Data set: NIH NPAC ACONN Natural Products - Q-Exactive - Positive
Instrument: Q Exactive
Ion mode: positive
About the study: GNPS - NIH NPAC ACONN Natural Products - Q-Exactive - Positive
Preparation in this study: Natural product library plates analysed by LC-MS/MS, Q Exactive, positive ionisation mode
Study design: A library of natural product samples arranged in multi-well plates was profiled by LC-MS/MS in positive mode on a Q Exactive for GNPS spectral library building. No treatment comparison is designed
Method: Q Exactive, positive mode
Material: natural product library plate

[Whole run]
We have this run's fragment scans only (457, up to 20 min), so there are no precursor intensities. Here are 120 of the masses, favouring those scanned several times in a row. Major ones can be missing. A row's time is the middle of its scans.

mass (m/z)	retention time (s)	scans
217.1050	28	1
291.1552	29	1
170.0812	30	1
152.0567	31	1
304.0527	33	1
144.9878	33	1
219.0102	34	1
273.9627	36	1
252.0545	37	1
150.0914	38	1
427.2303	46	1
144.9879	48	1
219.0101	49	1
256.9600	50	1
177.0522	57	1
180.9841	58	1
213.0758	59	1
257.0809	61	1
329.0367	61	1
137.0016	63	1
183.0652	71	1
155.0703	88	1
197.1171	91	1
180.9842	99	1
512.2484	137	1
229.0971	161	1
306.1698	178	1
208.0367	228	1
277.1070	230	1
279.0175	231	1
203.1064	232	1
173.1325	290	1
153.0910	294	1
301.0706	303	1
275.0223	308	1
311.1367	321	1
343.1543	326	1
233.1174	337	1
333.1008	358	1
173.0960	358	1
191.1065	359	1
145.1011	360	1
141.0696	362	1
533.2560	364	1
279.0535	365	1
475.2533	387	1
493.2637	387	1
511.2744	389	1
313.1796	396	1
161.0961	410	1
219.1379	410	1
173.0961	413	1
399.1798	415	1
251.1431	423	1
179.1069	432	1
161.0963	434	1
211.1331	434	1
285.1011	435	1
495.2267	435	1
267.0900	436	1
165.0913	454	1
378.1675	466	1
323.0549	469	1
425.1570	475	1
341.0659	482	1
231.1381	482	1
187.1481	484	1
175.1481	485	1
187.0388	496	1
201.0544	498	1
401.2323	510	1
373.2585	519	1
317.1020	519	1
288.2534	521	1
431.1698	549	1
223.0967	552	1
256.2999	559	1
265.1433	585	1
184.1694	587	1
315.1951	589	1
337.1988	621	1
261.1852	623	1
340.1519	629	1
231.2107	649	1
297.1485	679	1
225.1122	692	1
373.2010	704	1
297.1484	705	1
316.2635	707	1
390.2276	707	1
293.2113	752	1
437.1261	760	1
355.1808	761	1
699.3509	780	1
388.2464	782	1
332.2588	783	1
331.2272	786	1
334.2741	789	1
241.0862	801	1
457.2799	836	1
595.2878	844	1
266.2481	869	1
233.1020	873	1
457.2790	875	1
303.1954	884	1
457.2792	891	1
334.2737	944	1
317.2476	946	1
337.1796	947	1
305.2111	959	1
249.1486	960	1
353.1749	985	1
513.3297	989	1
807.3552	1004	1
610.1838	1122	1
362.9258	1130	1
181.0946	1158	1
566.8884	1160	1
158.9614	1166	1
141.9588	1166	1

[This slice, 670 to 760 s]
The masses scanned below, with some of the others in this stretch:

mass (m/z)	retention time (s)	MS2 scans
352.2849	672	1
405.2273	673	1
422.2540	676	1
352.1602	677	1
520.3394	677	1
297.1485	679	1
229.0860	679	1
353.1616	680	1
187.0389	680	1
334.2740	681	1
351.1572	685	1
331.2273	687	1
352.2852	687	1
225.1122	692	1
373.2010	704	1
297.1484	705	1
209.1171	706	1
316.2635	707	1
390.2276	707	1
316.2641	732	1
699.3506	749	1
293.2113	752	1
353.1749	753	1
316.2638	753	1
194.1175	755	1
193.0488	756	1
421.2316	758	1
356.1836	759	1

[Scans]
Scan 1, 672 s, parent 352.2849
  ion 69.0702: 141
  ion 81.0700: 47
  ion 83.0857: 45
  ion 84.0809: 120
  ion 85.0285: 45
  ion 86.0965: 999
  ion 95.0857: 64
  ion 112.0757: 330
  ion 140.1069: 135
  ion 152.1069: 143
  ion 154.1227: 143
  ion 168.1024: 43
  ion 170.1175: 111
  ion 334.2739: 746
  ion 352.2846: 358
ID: Tentatively the lipid FA 16:2;O2 amide of piperidine (C21H37NO3, [M+H]+).
Peak assignments:
- 69.0702: C5H9+
- 81.0700: C6H9+
- 83.0857: C6H11+
- 84.0809: C5H10N+
- 85.0285: C4H5O2+
- 86.0965: C5H12N+
- 95.0857: C7H11+
- 112.0757: C6H10NO+
- 140.1069: C8H14NO+
- 152.1069: C9H14NO+
- 154.1227: C9H16NO+
- 168.1024: C9H14NO2+
- 170.1175: C9H16NO2+
- 334.2739: C21H36NO2+ (loss of H2O)
- 352.2846: C21H38NO3+ precursor

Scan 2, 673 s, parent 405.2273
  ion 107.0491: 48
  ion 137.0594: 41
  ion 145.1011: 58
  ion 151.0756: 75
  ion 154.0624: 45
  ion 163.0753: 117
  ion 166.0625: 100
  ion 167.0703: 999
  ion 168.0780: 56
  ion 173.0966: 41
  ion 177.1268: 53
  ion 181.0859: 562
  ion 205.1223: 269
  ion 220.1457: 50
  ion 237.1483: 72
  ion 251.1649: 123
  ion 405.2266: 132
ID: The ion is C23H33O6+. Class: Dibenzylbutane lignans.
Peak assignments:
- 107.0491: C7H7O+
- 137.0594: C8H9O2+
- 145.1011: C11H13+
- 151.0756: C9H11O2+
- 163.0753: C10H11O2+
- 167.0703: C9H11O3+
- 173.0966: C12H13O+
- 177.1268: C12H17O+
- 181.0859: C10H13O3+
- 205.1223: C13H17O2+
- 237.1483: C14H21O3+
- 251.1649: C15H23O3+
- 405.2266: C23H33O6+ precursor

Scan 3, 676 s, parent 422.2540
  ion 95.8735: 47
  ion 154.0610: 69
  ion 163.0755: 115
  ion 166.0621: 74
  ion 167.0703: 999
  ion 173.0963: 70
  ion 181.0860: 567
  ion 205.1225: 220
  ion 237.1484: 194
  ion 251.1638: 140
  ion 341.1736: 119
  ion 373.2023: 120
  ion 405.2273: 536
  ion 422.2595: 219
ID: C23H36NO6+; most likely C23H32O6 as [M+NH4]+. No structure assigned. Class: Dibenzylbutane lignans.
Structure candidates for C23H32O6 [M+NH4]+, most likely first:
- COc1cc(CC(C)C(C)Cc2cc(OC)c(OC)c(OC)c2)cc(O)c1OC (in silico): 0.13
- COc1cc(CC(C)C(C)Cc2cc(OC)c(OC)c(OC)c2)cc(OC)c1O (in silico): 0.04
- none of these: 0.83
Peak assignments:
- 163.0755: C10H11O2+
- 167.0703: C9H11O3+
- 173.0963: C12H13O+
- 181.0860: C10H13O3+
- 205.1225: C13H17O2+
- 237.1484: C14H21O3+
- 251.1638: C15H23O3+
- 341.1736: C21H25O4+
- 405.2273: C23H33O6+ (loss of NH3)

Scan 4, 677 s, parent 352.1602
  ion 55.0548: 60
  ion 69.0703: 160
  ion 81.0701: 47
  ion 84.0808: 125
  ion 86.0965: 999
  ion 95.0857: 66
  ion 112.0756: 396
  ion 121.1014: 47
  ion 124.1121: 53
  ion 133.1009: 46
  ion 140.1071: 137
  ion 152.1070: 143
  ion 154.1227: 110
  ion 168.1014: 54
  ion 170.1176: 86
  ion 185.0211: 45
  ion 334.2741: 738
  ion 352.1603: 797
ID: Best ion formula, uncertain: C14H26NO9+.
Peak assignments:
- 55.0548: C4H7+
- 69.0703: C5H9+
- 81.0701: C6H9+
- 84.0808: C5H10N+
- 86.0965: C5H12N+
- 95.0857: C7H11+
- 112.0756: C6H10NO+
- 121.1014: C9H13+
- 124.1121: C8H14N+
- 133.1009: C10H13+
- 140.1071: C8H14NO+
- 152.1070: C9H14NO+
- 154.1227: C9H16NO+
- 168.1014: C9H14NO2+
- 170.1176: C9H16NO2+
- 352.1603: C14H26NO9+ precursor

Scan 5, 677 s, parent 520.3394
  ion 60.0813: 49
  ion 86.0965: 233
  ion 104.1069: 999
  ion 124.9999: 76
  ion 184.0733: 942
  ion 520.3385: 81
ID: Level 3: LPC 18:2 | C26H50NO7P | [M+H]+. Double-bond position and branching are not determined.
Peak assignments:
- 60.0813: C3H10N+
- 86.0965: C5H12N+
- 104.1069: C5H14NO+
- 124.9999: C2H6O4P+
- 184.0733: C5H15NO4P+
- 520.3385: C26H51NO7P+ precursor

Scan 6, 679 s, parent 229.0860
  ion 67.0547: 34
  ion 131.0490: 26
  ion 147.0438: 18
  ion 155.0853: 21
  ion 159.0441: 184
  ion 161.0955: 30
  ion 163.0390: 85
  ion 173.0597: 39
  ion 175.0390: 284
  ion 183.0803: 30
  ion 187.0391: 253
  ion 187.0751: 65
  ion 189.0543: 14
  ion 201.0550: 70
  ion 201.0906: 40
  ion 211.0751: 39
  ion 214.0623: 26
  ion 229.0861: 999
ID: C14H13O3+; most likely C14H12O3 as [M+H]+. No structure assigned.
Structure candidates for C14H12O3 [M+H]+, most likely first:
- Seselin, CC1(C)C=Cc2c(ccc3ccc(=O)oc23)O1: 0.11
- Xanthyletin, CC1(C)C=Cc2cc3ccc(=O)oc3cc2O1: 0.11
- none of these: 0.78
Peak assignments:
- 67.0547: C5H7+
- 131.0490: C9H7O+ (loss of C5H6O2)
- 147.0438: C9H7O2+ (loss of C5H6O)
- 155.0853: C12H11+ (loss of C2H2O3)
- 159.0441: C10H7O2+ (loss of C4H6O)
- 163.0390: C9H7O3+ (loss of C5H6)
- 173.0597: C11H9O2+ (loss of C3H4O)
- 175.0390: C10H7O3+ (loss of C4H6)
- 183.0803: C13H11O+ (loss of CH2O2)
- 187.0391: C11H7O3+ (loss of C3H6)
- 187.0751: C12H11O2+ (loss of C2H2O)
- 189.0543: C11H9O3+ (loss of C3H4)
- 201.0550: C12H9O3+ (loss of C2H4)
- 201.0906: C13H13O2+ (loss of CO)
- 211.0751: C14H11O2+ (loss of H2O)
- 229.0861: C14H13O3+ precursor

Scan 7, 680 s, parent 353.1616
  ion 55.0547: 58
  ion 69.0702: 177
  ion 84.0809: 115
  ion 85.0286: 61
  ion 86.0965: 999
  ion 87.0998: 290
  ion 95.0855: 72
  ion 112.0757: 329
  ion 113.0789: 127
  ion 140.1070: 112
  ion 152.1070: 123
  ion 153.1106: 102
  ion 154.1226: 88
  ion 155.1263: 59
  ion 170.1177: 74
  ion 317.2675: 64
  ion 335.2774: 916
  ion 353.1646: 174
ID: Fragments with one fitting formula: 170.1177 C9H16NO2+, 154.1226 C9H16NO+, 152.1070 C9H14NO+, 140.1070 C8H14NO+, 112.0757 C6H10NO+, 95.0855 C7H11+, 86.0965 C5H12N+, 85.0286 C4H5O2+, 84.0809 C5H10N+, 69.0702 C5H9+, 55.0547 C4H7+. Commonly read as 86.0965 (leucine or isoleucine immonium), though other structures fit.

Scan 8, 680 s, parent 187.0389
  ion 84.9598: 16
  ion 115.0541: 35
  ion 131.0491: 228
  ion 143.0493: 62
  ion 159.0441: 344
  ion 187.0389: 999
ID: The ion is C11H7O3+. Class: Coumarins and derivatives.
Peak assignments:
- 115.0541: C9H7+ (loss of C2O3)
- 131.0491: C9H7O+ (loss of C2O2)
- 143.0493: C10H7O+ (loss of CO2)
- 159.0441: C10H7O2+ (loss of CO)
- 187.0389: C11H7O3+ precursor

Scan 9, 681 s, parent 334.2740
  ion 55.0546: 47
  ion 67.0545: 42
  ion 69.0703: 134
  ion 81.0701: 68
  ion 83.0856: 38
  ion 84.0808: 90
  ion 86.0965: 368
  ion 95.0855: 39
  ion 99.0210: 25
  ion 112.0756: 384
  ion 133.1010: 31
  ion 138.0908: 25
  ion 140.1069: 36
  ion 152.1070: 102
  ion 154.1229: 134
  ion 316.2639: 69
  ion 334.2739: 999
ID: The ion is C21H36NO2+.
Peak assignments:
- 55.0546: C4H7+
- 67.0545: C5H7+
- 69.0703: C5H9+
- 81.0701: C6H9+
- 83.0856: C6H11+
- 84.0808: C5H10N+
- 86.0965: C5H12N+
- 95.0855: C7H11+
- 112.0756: C6H10NO+
- 133.1010: C10H13+
- 138.0908: C8H12NO+
- 140.1069: C8H14NO+
- 152.1070: C9H14NO+
- 154.1229: C9H16NO+
- 316.2639: C21H34NO+ (loss of H2O)
- 334.2739: C21H36NO2+ precursor

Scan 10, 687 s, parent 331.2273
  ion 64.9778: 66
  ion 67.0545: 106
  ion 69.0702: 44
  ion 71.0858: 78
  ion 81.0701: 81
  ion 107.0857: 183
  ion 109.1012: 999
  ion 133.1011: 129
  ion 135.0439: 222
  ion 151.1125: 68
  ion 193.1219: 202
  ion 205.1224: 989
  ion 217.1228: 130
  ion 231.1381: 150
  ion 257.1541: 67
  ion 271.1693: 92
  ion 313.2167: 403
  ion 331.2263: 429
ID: The ion is C21H31O3+.
Peak assignments:
- 67.0545: C5H7+
- 69.0702: C5H9+
- 71.0858: C5H11+
- 81.0701: C6H9+
- 107.0857: C8H11+
- 109.1012: C8H13+
- 133.1011: C10H13+
- 135.0439: C8H7O2+
- 151.1125: C10H15O+
- 193.1219: C12H17O2+
- 205.1224: C13H17O2+
- 217.1228: C14H17O2+
- 231.1381: C15H19O2+
- 257.1541: C17H21O2+ (loss of C4H10O)
- 271.1693: C18H23O2+ (loss of C3H8O)
- 313.2167: C21H29O2+ (loss of H2O)
- 331.2263: C21H31O3+ precursor

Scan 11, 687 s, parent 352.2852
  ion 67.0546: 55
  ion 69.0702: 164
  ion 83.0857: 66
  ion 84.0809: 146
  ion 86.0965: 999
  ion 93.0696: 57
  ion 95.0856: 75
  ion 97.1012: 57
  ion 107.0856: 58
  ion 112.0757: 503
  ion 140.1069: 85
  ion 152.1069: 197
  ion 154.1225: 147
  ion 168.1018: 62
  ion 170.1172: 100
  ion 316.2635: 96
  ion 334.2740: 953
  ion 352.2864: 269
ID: Tentatively the lipid FA 16:2;O2 amide of piperidine (C21H37NO3, [M+H]+).
Peak assignments:
- 67.0546: C5H7+
- 69.0702: C5H9+
- 83.0857: C6H11+
- 84.0809: C5H10N+
- 86.0965: C5H12N+
- 93.0696: C7H9+
- 95.0856: C7H11+
- 97.1012: C7H13+
- 107.0856: C8H11+
- 112.0757: C6H10NO+
- 140.1069: C8H14NO+
- 152.1069: C9H14NO+
- 154.1225: C9H16NO+
- 168.1018: C9H14NO2+
- 170.1172: C9H16NO2+
- 316.2635: C21H34NO+ (loss of 2 H2O)
- 334.2740: C21H36NO2+ (loss of H2O)
- 352.2864: C21H38NO3+ precursor

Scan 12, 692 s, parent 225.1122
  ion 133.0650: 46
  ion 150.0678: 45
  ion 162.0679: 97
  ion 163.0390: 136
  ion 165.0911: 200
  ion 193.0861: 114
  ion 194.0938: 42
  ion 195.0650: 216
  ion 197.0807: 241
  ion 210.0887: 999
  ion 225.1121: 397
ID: Level 3: related to the [M+H]+ ion of Dillapiole, C=CCc1cc2c(c(OC)c1OC)OCO2, with +H2 (+2.0157 Da). Likely C12H16O4, observed as [M+H]+. The scaffold is a hypothesis.
Peak assignments:
- 133.0650: C9H9O+ (loss of C3H8O3)
- 163.0390: C9H7O3+
- 165.0911: C10H13O2+ (loss of C2H4O2)
- 193.0861: C11H13O3+ (loss of CH4O)
- 195.0650: C10H11O4+ (loss of C2H6)
- 197.0807: C10H13O4+ (loss of C2H4)
- 210.0887: C11H14O4+•
- 225.1121: C12H17O4+ precursor

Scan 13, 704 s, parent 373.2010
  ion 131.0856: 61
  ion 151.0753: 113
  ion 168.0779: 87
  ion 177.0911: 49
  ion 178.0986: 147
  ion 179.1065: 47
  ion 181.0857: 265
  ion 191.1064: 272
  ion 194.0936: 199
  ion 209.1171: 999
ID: Level 3: C22H28O5 | [M+H]+ | C=CCc1ccc(OC(C)Cc2cc(OC)c(OC)c(OC)c2)c(OC)c1 or isomer.
Peak assignments:
- 151.0753: C9H11O2+
- 177.0911: C11H13O2+
- 178.0986: C11H14O2+•
- 179.1065: C11H15O2+
- 181.0857: C10H13O3+
- 194.0936: C11H14O3+•
- 209.1171: C12H17O3+

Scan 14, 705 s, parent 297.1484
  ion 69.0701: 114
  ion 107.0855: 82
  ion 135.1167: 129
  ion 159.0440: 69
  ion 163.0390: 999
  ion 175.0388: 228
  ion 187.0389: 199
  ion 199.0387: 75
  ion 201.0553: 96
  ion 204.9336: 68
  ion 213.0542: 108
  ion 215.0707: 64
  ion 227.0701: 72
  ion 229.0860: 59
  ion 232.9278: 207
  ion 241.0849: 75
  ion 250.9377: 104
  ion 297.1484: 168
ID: The ion is C19H21O3+. Class: Prenol lipids.
Peak assignments:
- 69.0701: C5H9+
- 107.0855: C8H11+
- 135.1167: C10H15+
- 159.0440: C10H7O2+
- 163.0390: C9H7O3+
- 175.0388: C10H7O3+
- 187.0389: C11H7O3+
- 199.0387: C12H7O3+ (loss of C7H14)
- 201.0553: C12H9O3+ (loss of C7H12)
- 213.0542: C13H9O3+ (loss of C6H12)
- 215.0707: C13H11O3+ (loss of C6H10)
- 227.0701: C14H11O3+ (loss of C5H10)
- 229.0860: C14H13O3+ (loss of C5H8)
- 297.1484: C19H21O3+ precursor

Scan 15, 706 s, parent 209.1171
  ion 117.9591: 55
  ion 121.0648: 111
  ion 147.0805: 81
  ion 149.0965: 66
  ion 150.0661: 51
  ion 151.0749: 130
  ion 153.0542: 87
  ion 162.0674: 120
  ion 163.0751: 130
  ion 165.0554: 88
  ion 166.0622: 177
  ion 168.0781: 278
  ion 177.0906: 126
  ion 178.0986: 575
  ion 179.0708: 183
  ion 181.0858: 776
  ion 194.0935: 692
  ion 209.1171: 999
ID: The ion is C12H17O3+.
Structure candidates, most likely first:
- alpha-Asarone, CC=Cc1cc(OC)c(OC)cc1OC as [M+H]+: 0.06
- Isoelemicin, CC=Cc1cc(OC)c(OC)c(OC)c1 as [M+H]+: 0.06
- 1-(3,4,5-trimethoxyphenyl)propan-2-ol, COc1cc(CC(C)O)cc(OC)c1OC as [M+H-H2O]+ (in silico): 0.03
- none of these: 0.85
Peak assignments:
- 121.0648: C8H9O+ (loss of C4H8O2)
- 147.0805: C10H11O+ (loss of C2H6O2)
- 149.0965: C10H13O+ (loss of C2H4O2)
- 151.0749: C9H11O2+ (loss of C3H6O)
- 153.0542: C8H9O3+ (loss of C4H8)
- 162.0674: C10H10O2+•
- 163.0751: C10H11O2+ (loss of C2H6O)
- 165.0554: C9H9O3+ (loss of C3H8)
- 166.0622: C9H10O3+•
- 168.0781: C9H12O3+•
- 177.0906: C11H13O2+ (loss of CH4O)
- 178.0986: C11H14O2+•
- 179.0708: C10H11O3+ (loss of C2H6)
- 181.0858: C10H13O3+ (loss of C2H4)
- 194.0935: C11H14O3+•
- 209.1171: C12H17O3+ precursor

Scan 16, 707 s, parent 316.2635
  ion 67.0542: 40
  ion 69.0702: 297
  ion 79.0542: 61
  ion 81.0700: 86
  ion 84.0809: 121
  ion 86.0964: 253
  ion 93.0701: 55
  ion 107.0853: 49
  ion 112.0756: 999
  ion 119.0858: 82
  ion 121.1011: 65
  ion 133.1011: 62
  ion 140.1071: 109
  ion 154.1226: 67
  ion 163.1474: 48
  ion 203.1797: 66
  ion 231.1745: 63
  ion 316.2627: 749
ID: The ion is C21H34NO+. Class: Piperidines.
Peak assignments:
- 67.0542: C5H7+
- 69.0702: C5H9+
- 79.0542: C6H7+
- 81.0700: C6H9+
- 84.0809: C5H10N+
- 86.0964: C5H12N+
- 93.0701: C7H9+
- 107.0853: C8H11+
- 112.0756: C6H10NO+
- 119.0858: C9H11+
- 121.1011: C9H13+
- 133.1011: C10H13+
- 140.1071: C8H14NO+
- 154.1226: C9H16NO+
- 163.1474: C12H19+
- 203.1797: C15H23+
- 231.1745: C16H23O+ (loss of C5H11N)
- 316.2627: C21H34NO+ precursor

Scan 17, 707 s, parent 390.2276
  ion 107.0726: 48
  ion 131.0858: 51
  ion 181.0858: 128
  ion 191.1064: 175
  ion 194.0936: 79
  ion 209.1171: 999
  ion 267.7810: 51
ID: Elutes with scan 13, and together they fit one molecule, C22H28O5, as [M+H]+ there and [M+NH4]+ here. So this ion is probably C22H32NO5+.
Peak assignments:
- 131.0858: C10H11+
- 181.0858: C10H13O3+
- 191.1064: C12H15O2+
- 209.1171: C12H17O3+

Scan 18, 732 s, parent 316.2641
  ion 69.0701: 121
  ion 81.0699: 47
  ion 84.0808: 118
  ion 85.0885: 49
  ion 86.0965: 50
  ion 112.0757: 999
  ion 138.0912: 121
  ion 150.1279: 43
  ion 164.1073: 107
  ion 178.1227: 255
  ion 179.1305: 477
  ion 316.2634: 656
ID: Candidate ion formulas, none certain: C21H34NO+ 0.73. Assuming C21H34NO+: assigned ions: 178.1227 C11H16NO+, 164.1073 C10H14NO+, 150.1279 C10H16N+, 138.0912 C8H12NO+, 112.0757 C6H10NO+, 86.0965 C5H12N+, 84.0808 C5H10N+, 81.0699 C6H9+, 69.0701 C5H9+.

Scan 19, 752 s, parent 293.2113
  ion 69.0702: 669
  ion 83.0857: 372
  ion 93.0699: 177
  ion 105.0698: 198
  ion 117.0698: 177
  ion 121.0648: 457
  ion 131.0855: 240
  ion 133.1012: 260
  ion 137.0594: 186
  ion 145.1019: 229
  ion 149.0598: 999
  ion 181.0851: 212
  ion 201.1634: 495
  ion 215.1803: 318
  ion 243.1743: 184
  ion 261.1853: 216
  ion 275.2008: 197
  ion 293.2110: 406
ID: The ion is C18H29O3+.
Peak assignments:
- 69.0702: C5H9+
- 83.0857: C6H11+
- 93.0699: C7H9+
- 105.0698: C8H9+
- 117.0698: C9H9+
- 121.0648: C8H9O+
- 131.0855: C10H11+
- 133.1012: C10H13+
- 137.0594: C8H9O2+
- 145.1019: C11H13+
- 149.0598: C9H9O2+
- 181.0851: C10H13O3+
- 201.1634: C15H21+ (loss of C3H8O3)
- 215.1803: C16H23+ (loss of C2H6O3)
- 243.1743: C17H23O+
- 261.1853: C17H25O2+ (loss of CH4O)
- 275.2008: C18H27O2+ (loss of H2O)
- 293.2110: C18H29O3+ precursor

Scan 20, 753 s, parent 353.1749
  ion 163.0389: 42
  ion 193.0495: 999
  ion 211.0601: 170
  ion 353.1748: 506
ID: C22H25O4+; most likely C22H24O4 as [M+H]+. No structure assigned.
Peak assignments:
- 163.0389: C9H7O3+
- 193.0495: C10H9O4+
- 353.1748: C22H25O4+ precursor

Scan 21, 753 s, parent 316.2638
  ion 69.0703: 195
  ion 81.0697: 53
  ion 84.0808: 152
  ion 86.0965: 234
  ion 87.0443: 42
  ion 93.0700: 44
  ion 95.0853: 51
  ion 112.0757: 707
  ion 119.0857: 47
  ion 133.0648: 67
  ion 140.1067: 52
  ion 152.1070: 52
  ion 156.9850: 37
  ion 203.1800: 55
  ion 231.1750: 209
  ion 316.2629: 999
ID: The ion is C21H34NO+.
Peak assignments:
- 69.0703: C5H9+
- 81.0697: C6H9+
- 84.0808: C5H10N+
- 86.0965: C5H12N+
- 93.0700: C7H9+
- 95.0853: C7H11+
- 112.0757: C6H10NO+
- 119.0857: C9H11+
- 133.0648: C9H9O+
- 140.1067: C8H14NO+
- 152.1070: C9H14NO+
- 203.1800: C15H23+
- 231.1750: C16H23O+ (loss of C5H11N)
- 316.2629: C21H34NO+ precursor

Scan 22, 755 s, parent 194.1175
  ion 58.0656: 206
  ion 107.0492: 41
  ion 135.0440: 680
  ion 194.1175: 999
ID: [M]+ of C11H16NO2; best candidate, uncertain: (4-carboxyphenyl)methyl-trimethylazanium, C[N+](C)(C)Cc1ccc(C(=O)O)cc1.
Structure candidates for C11H16NO2 [M]+, most likely first:
- (4-carboxyphenyl)methyl-trimethylazanium, C[N+](C)(C)Cc1ccc(C(=O)O)cc1: 0.58
- (3-carboxyphenyl)methyl-trimethylazanium, C[N+](C)(C)Cc1cccc(C(=O)O)c1: 0.06
- none of these: 0.36
Peak assignments:
- 58.0656: C3H8N+
- 107.0492: C7H7O+ (loss of C4H9NO)
- 135.0440: C8H7O2+ (loss of C3H9N)
- 194.1175: C11H16NO2+ precursor

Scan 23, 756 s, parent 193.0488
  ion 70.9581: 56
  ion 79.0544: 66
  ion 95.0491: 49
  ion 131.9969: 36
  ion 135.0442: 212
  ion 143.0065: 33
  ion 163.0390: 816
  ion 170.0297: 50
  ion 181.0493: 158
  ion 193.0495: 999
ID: The ion is C10H9O4+.
Peak assignments:
- 79.0544: C6H7+
- 95.0491: C6H7O+ (loss of C4H2O3)
- 135.0442: C8H7O2+ (loss of C2H2O2)
- 163.0390: C9H7O3+ (loss of CH2O)
- 193.0495: C10H9O4+ precursor

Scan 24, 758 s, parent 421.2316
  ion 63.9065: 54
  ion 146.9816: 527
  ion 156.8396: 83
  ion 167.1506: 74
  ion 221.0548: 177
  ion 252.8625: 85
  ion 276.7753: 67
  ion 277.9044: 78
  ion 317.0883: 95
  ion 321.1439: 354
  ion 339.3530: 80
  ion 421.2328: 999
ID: [M+Na]+ of C18H39O7P; best candidate, uncertain: Tri(butoxyethyl)phosphate, CCCCOCCOP(=O)(OCCOCCCC)OCCOCCCC.
Structure candidates for C18H39O7P [M+Na]+, most likely first:
- Tri(butoxyethyl)phosphate, CCCCOCCOP(=O)(OCCOCCCC)OCCOCCCC: 0.62
- none of these: 0.38
Peak assignments:
- 146.9816: C2H5NaO4P+
- 221.0548: C6H15NaO5P+
- 321.1439: C12H27NaO6P+
- 421.2328: C18H39NaO7P+ precursor

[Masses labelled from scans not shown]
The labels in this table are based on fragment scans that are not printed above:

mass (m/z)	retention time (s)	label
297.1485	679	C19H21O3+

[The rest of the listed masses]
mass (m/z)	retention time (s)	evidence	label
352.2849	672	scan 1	tentatively FA 16:2;O2 amide of piperidine, C21H37NO3 [M+H]+
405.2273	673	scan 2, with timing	probably [M+H]+ of the molecule that gives 422.2540 (C23H32O6)
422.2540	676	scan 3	probably C23H32O6 [M+NH4]+
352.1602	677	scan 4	tentatively C14H26NO9+
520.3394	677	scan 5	LPC 18:2, C26H50NO7P [M+H]+
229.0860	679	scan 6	probably C14H12O3 [M+H]+
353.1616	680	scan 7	not assigned
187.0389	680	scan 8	C11H7O3+
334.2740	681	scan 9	C21H36NO2+
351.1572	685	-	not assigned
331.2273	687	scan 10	C21H31O3+
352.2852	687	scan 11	tentatively FA 16:2;O2 amide of piperidine, C21H37NO3 [M+H]+
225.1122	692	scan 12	probably C12H16O4 [M+H]+
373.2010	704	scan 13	tentatively C=CCc1ccc(OC(C)Cc2cc(OC)c(OC)c(OC)c2)c(OC)c1 or an isomer, C22H28O5 [M+H]+
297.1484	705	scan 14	C19H21O3+
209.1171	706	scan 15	C12H17O3+
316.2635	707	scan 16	C21H34NO+
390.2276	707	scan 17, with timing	probably [M+NH4]+ of the molecule that gives 373.2010 (tentatively C=CCc1ccc(OC(C)Cc2cc(OC)c(OC)c(OC)c2)c(OC)c1 or an isomer)
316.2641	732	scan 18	not assigned
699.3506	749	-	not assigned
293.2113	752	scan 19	C18H29O3+
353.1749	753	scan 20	probably C22H24O4 [M+H]+
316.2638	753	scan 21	C21H34NO+
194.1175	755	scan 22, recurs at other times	tentatively (4-carboxyphenyl)methyl-trimethylazanium, C11H16NO2 [M]+, usually a lab contaminant (perhaps background, or a peak's tail)
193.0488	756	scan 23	C10H9O4+
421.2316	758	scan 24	tentatively Tri(butoxyethyl)phosphate, C18H39O7P [M+Na]+, usually a lab contaminant
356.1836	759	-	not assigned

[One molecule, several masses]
- At 676 s, 2 masses probably come from one molecule, C23H32O6: 422.2540 [M+NH4]+ and 405.2273 [M+H]+.
- At 704 s, 2 masses probably come from one molecule, tentatively C=CCc1ccc(OC(C)Cc2cc(OC)c(OC)c(OC)c2)c(OC)c1 or an isomer (C22H28O5): 373.2010 [M+H]+ and 390.2276 [M+NH4]+.